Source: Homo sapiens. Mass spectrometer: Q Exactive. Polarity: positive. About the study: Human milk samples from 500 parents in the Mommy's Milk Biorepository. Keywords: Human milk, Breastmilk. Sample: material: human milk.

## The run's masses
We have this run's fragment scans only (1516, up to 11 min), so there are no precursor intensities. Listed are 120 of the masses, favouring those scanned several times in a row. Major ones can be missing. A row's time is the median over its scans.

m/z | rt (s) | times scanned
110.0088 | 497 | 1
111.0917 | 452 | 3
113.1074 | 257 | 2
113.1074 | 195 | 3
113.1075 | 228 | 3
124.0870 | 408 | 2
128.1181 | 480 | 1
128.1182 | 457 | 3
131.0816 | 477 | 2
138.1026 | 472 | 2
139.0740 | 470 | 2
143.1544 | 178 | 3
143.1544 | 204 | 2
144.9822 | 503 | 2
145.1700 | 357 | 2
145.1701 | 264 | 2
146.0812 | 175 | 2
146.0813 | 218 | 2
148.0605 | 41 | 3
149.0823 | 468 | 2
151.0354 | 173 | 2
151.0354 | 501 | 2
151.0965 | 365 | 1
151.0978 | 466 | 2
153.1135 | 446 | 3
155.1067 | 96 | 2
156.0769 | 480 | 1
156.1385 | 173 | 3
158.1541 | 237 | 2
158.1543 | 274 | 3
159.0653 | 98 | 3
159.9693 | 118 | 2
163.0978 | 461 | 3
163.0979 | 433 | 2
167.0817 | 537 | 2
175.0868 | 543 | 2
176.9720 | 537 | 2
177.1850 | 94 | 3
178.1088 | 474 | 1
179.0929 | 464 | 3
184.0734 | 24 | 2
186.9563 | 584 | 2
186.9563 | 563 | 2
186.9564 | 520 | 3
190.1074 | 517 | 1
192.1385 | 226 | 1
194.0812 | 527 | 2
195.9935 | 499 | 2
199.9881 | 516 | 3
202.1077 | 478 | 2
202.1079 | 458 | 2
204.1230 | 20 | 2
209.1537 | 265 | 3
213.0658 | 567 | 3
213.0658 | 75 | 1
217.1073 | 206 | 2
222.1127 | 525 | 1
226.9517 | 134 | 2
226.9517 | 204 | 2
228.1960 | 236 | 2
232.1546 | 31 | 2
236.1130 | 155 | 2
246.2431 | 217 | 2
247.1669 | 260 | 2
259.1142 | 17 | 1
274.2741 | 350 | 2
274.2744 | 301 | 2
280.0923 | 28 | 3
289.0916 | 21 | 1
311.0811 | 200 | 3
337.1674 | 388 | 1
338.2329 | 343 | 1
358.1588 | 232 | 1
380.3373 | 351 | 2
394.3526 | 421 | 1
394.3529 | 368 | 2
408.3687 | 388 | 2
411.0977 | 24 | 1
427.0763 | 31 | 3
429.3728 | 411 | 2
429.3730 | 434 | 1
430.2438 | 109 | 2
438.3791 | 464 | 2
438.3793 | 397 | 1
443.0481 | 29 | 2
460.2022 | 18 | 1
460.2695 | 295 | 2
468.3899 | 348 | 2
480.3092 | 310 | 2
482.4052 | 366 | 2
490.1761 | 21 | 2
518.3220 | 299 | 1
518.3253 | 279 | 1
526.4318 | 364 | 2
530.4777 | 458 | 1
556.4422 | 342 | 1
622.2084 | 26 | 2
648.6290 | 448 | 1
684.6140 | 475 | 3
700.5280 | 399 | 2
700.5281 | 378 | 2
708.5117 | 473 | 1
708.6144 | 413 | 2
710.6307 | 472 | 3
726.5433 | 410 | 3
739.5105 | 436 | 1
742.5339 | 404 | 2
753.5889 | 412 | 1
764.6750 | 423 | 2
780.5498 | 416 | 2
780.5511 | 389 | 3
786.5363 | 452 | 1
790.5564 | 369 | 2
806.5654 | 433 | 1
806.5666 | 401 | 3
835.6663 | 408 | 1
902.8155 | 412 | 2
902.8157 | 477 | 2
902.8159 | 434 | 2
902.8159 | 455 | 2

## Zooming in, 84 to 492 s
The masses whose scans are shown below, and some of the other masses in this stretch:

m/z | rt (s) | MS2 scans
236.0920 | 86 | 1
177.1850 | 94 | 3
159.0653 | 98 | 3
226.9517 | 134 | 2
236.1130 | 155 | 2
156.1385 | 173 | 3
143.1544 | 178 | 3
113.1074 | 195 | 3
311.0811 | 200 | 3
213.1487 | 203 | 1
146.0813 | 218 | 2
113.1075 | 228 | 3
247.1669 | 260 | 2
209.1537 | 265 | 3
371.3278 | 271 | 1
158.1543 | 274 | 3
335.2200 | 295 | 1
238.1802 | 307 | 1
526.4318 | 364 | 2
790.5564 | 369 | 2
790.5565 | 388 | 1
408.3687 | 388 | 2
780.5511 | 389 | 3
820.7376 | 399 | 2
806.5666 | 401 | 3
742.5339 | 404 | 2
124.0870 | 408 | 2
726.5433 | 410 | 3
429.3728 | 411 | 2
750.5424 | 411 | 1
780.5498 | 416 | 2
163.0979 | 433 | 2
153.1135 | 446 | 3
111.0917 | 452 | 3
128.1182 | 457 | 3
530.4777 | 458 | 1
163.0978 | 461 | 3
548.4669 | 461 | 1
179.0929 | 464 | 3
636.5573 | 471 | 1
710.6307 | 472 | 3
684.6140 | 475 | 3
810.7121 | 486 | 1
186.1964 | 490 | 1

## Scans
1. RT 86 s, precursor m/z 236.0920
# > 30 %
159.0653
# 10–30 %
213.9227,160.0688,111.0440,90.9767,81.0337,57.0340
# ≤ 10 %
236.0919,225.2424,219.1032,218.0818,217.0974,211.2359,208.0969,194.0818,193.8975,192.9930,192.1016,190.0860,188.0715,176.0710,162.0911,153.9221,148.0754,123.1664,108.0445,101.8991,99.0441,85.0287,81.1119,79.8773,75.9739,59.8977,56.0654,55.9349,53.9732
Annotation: Composition C12H14NO4+; not identified further.
Assigned peaks:
57.0340 = C3H5O+
81.0337 = C5H5O+
85.0287 = C4H5O2+
99.0441 = C5H7O2+
108.0445 = C6H6NO+
111.0440 = C6H7O2+
148.0754 = C9H10NO+
159.0653 = C7H11O4+
162.0911 = C10H12NO+
176.0710 = C10H10NO2+
188.0715 = C11H10NO2+
190.0860 = C11H12NO2+
192.1016 = C11H14NO2+
194.0818 = C10H12NO3+
208.0969 = C11H14NO3+
218.0818 = C12H12NO3+
236.0919 = C12H14NO4+ (precursor)

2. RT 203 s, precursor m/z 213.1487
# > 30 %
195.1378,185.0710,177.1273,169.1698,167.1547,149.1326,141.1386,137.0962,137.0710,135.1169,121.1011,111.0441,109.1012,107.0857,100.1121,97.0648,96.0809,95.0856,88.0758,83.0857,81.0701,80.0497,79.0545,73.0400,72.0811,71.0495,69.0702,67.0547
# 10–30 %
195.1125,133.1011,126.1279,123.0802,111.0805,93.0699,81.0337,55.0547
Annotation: Composition C12H21O3+; not identified further.
Assigned peaks:
55.0547 = C4H7+
67.0547 = C5H7+
69.0702 = C5H9+
71.0495 = C4H7O+
79.0545 = C6H7+
81.0337 = C5H5O+
81.0701 = C6H9+
83.0857 = C6H11+
93.0699 = C7H9+
95.0856 = C7H11+
97.0648 = C6H9O+
107.0857 = C8H11+
109.1012 = C8H13+
111.0441 = C6H7O2+
111.0805 = C7H11O+
121.1011 = C9H13+
123.0802 = C8H11O+
133.1011 = C10H13+
135.1169 = C10H15+
137.0962 = C9H13O+
149.1326 = C11H17+
177.1273 = C12H17O+
195.1378 = C12H19O2+

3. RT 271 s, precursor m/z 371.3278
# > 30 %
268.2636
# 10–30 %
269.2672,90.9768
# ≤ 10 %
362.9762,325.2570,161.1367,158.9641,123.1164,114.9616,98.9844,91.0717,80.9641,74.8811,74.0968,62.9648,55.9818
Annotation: Composition C21H43N2O3+; not identified further.
Assigned peaks:
74.0968 = C4H12N+
123.1164 = C9H15+
268.2636 = C17H34NO+

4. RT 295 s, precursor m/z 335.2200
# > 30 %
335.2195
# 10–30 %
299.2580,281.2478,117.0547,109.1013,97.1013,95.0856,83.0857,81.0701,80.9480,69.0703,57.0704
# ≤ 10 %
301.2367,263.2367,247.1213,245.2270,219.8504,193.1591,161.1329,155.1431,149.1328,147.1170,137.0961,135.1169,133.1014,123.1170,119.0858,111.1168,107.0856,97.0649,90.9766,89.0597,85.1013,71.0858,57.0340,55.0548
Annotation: Composition C18H32NaO4+; not identified further. Another ion of the same compound would help confirm this.
Assigned peaks:
55.0548 = C4H7+
57.0340 = C3H5O+
57.0704 = C4H9+
69.0703 = C5H9+
71.0858 = C5H11+
81.0701 = C6H9+
83.0857 = C6H11+
85.1013 = C6H13+
95.0856 = C7H11+
97.0649 = C6H9O+
97.1013 = C7H13+
107.0856 = C8H11+
109.1013 = C8H13+
111.1168 = C8H15+
117.0547 = C5H9O3+
119.0858 = C9H11+
123.1170 = C9H15+
133.1014 = C10H13+
135.1169 = C10H15+
137.0961 = C9H13O+
147.1170 = C11H15+
149.1328 = C11H17+
155.1431 = C10H19O+
161.1329 = C12H17+
193.1591 = C13H21O+
335.2195 = C18H32NaO4+ (precursor)

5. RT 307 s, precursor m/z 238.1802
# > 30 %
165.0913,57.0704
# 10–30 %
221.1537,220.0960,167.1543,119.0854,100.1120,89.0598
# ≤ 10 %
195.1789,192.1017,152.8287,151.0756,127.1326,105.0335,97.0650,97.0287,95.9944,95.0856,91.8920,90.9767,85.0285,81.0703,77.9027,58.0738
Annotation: Composition C14H24NO2+; not identified further.
Assigned peaks:
57.0704 = C4H9+
81.0703 = C6H9+
85.0285 = C4H5O2+
95.0856 = C7H11+
97.0287 = C5H5O2+
97.0650 = C6H9O+
105.0335 = C7H5O+
119.0854 = C9H11+
151.0756 = C9H11O2+
165.0913 = C10H13O2+
221.1537 = C14H21O2+

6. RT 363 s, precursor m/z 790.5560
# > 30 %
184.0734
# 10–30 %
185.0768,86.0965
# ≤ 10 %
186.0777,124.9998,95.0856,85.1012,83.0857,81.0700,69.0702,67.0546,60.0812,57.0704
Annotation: C42H81NO10P+; most likely C42H80NO10P as [M+H]+. No structure assigned. Class: Glycerophospholipids.
Assigned peaks:
86.0965 = C5H12N+
95.0856 = C7H11+
124.9998 = C2H6O4P+
184.0734 = C5H15NO4P+

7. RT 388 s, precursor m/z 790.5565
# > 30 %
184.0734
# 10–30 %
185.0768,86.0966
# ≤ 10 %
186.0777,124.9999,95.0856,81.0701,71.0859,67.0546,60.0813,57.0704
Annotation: C42H81NO10P+; most likely C42H80NO10P as [M+H]+. No structure assigned. Class: Glycerophospholipids.
Assigned peaks:
86.0966 = C5H12N+
124.9999 = C2H6O4P+
184.0734 = C5H15NO4P+

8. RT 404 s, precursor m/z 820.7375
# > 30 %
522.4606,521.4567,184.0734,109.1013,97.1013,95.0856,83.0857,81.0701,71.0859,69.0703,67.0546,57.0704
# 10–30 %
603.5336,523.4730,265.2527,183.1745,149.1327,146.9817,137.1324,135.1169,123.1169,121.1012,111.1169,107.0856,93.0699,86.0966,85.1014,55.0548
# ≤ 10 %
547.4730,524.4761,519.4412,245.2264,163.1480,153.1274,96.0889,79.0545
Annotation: Precursor ion composition C51H98NO6+; no structure assigned.
Assigned peaks:
55.0548 = C4H7+
57.0704 = C4H9+
67.0546 = C5H7+
69.0703 = C5H9+
71.0859 = C5H11+
79.0545 = C6H7+
81.0701 = C6H9+
83.0857 = C6H11+
85.1014 = C6H13+
86.0966 = C5H12N+
93.0699 = C7H9+
95.0856 = C7H11+
97.1013 = C7H13+
107.0856 = C8H11+
109.1013 = C8H13+
111.1169 = C8H15+
121.1012 = C9H13+
123.1169 = C9H15+
135.1169 = C10H15+
137.1324 = C10H17+
149.1327 = C11H17+
153.1274 = C10H17O+
163.1480 = C12H19+
183.1745 = C12H23O+
245.2264 = C18H29+
265.2527 = C18H33O+
519.4412 = C33H59O4+
521.4567 = C33H61O4+
523.4730 = C33H63O4+
547.4730 = C35H63O4+
603.5336 = C39H71O4+

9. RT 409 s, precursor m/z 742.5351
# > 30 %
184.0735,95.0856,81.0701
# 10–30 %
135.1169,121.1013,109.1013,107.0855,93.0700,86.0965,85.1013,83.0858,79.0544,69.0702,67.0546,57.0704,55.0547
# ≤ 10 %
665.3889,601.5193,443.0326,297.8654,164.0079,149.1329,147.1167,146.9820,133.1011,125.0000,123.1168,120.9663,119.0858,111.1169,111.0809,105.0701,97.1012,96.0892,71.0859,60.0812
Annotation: Tentative composition C41H77NO8P+.
Assigned peaks:
55.0547 = C4H7+
57.0704 = C4H9+
60.0812 = C3H10N+
67.0546 = C5H7+
69.0702 = C5H9+
71.0859 = C5H11+
79.0544 = C6H7+
81.0701 = C6H9+
83.0858 = C6H11+
85.1013 = C6H13+
86.0965 = C5H12N+
93.0700 = C7H9+
95.0856 = C7H11+
97.1012 = C7H13+
107.0855 = C8H11+
109.1013 = C8H13+
111.1169 = C8H15+
121.1013 = C9H13+
123.1168 = C9H15+
125.0000 = C2H6O4P+
133.1011 = C10H13+
135.1169 = C10H15+
149.1329 = C11H17+
184.0735 = C5H15NO4P+
601.5193 = C39H69O4+

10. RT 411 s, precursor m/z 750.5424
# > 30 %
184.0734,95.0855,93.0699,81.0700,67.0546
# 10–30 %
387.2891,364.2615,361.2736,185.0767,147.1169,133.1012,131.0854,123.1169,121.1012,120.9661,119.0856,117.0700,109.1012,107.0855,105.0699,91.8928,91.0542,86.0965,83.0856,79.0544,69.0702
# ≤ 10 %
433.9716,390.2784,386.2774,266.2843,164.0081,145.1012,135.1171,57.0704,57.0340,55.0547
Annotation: Composition C43H77NO7P+; not identified further. Class: Glycerophospholipids.
Assigned peaks:
55.0547 = C4H7+
57.0340 = C3H5O+
57.0704 = C4H9+
67.0546 = C5H7+
69.0702 = C5H9+
79.0544 = C6H7+
81.0700 = C6H9+
83.0856 = C6H11+
86.0965 = C5H12N+
91.0542 = C7H7+
93.0699 = C7H9+
95.0855 = C7H11+
105.0699 = C8H9+
107.0855 = C8H11+
109.1012 = C8H13+
117.0700 = C9H9+
119.0856 = C9H11+
121.1012 = C9H13+
123.1169 = C9H15+
131.0854 = C10H11+
133.1012 = C10H13+
135.1171 = C10H15+
145.1012 = C11H13+
147.1169 = C11H15+
184.0734 = C5H15NO4P+
266.2843 = C18H36N+
361.2736 = C23H37O3+
364.2615 = C18H39NO4P+
387.2891 = C25H39O3+
390.2784 = C27H36NO+

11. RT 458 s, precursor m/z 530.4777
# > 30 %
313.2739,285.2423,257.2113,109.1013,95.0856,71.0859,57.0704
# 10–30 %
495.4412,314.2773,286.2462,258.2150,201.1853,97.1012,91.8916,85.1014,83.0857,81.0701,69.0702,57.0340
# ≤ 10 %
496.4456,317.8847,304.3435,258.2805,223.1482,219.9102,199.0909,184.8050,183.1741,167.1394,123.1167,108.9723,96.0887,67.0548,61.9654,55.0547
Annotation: Level 3: DG 28:0 | C31H60O5 | [M+NH4]+.
Assigned peaks:
55.0547 = C4H7+
57.0340 = C3H5O+
57.0704 = C4H9+
67.0548 = C5H7+
69.0702 = C5H9+
71.0859 = C5H11+
81.0701 = C6H9+
83.0857 = C6H11+
85.1014 = C6H13+
95.0856 = C7H11+
97.1012 = C7H13+
109.1013 = C8H13+
123.1167 = C9H15+
183.1741 = C12H23O+
201.1853 = C12H25O2+
257.2113 = C15H29O3+
285.2423 = C17H33O3+
313.2739 = C19H37O3+
495.4412 = C31H59O4+

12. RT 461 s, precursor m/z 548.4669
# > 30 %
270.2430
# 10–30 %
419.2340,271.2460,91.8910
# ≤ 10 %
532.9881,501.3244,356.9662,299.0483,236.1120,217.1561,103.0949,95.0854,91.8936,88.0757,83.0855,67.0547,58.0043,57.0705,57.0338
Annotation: By mass alone: 95.0854 C7H11+, 88.0757 C4H10NO+, 83.0855 C6H11+, 67.0547 C5H7+. Formula candidates: C34H62NO4+, score 0.42.

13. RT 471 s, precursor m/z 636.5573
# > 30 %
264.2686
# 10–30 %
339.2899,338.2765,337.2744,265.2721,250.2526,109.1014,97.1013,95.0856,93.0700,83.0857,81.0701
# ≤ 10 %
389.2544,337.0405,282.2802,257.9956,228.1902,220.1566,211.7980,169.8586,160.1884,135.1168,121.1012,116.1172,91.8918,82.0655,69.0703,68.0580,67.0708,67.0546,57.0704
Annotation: Tentative composition C39H74NO5+.
Assigned peaks:
57.0704 = C4H9+
67.0546 = C5H7+
69.0703 = C5H9+
81.0701 = C6H9+
83.0857 = C6H11+
93.0700 = C7H9+
95.0856 = C7H11+
97.1013 = C7H13+
109.1014 = C8H13+
121.1012 = C9H13+
135.1168 = C10H15+
250.2526 = C17H32N+
264.2686 = C18H34N+
282.2802 = C18H36NO+
337.2744 = C21H37O3+
339.2899 = C21H39O3+

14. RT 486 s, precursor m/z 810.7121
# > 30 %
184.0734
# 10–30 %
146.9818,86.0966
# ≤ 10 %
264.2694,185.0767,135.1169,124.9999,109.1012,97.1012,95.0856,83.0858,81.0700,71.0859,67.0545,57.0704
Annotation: By mass alone: 86.0966 C5H12N+, 81.0700 C6H9+.

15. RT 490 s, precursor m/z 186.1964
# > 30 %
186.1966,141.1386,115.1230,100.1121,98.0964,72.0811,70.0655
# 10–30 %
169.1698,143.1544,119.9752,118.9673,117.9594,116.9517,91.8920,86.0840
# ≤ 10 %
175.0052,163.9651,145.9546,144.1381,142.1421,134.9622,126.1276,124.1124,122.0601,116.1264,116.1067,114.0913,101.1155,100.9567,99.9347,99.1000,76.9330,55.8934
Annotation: C10H24N3+; most likely C10H23N3 as [M+H]+. No structure assigned.
Assigned peaks:
70.0655 = C4H8N+
72.0811 = C4H10N+
98.0964 = C6H12N+
100.1121 = C6H14N+
115.1230 = C6H15N2+
126.1276 = C8H16N+
141.1386 = C8H17N2+
143.1544 = C8H19N2+
169.1698 = C10H21N2+
186.1966 = C10H24N3+ (precursor)

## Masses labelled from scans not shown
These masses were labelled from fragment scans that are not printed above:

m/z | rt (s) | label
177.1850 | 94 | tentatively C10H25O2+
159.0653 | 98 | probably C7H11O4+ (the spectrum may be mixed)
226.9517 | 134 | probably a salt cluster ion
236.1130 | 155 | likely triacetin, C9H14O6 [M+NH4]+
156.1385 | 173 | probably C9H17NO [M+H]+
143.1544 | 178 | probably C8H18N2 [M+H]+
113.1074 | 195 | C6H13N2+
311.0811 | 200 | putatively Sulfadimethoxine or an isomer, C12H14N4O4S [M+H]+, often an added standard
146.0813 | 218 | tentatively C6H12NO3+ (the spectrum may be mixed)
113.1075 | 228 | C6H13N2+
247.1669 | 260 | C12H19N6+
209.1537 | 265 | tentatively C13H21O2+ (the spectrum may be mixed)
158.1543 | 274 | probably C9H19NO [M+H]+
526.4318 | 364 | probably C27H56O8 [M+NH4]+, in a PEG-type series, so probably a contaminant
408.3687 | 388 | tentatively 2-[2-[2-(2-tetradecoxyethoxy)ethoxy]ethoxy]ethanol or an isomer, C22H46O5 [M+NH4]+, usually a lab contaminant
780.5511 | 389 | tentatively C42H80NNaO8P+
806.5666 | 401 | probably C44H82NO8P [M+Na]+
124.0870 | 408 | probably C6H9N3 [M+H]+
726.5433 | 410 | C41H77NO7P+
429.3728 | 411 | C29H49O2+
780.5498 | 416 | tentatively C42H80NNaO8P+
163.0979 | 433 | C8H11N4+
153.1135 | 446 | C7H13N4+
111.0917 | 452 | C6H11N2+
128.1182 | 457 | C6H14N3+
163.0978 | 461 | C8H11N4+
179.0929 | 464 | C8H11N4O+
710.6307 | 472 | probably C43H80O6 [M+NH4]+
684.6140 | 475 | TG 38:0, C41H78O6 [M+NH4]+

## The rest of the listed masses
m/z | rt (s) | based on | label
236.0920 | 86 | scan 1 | C12H14NO4+
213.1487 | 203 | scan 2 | C12H21O3+
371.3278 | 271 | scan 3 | C21H43N2O3+
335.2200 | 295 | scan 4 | probably C18H32NaO4+
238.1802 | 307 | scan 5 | C14H24NO2+
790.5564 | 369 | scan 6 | probably C42H80NO10P [M+H]+
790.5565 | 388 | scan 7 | probably C42H80NO10P [M+H]+
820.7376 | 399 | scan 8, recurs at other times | C51H98NO6+ (perhaps background, or a peak's tail)
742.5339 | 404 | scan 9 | tentatively C41H77NO8P+
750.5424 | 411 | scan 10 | C43H77NO7P+
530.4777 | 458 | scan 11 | DG 28:0, C31H60O5 [M+NH4]+
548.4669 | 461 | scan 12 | not assigned
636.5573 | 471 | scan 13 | tentatively C39H74NO5+
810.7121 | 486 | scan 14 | not assigned
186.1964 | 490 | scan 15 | probably C10H23N3 [M+H]+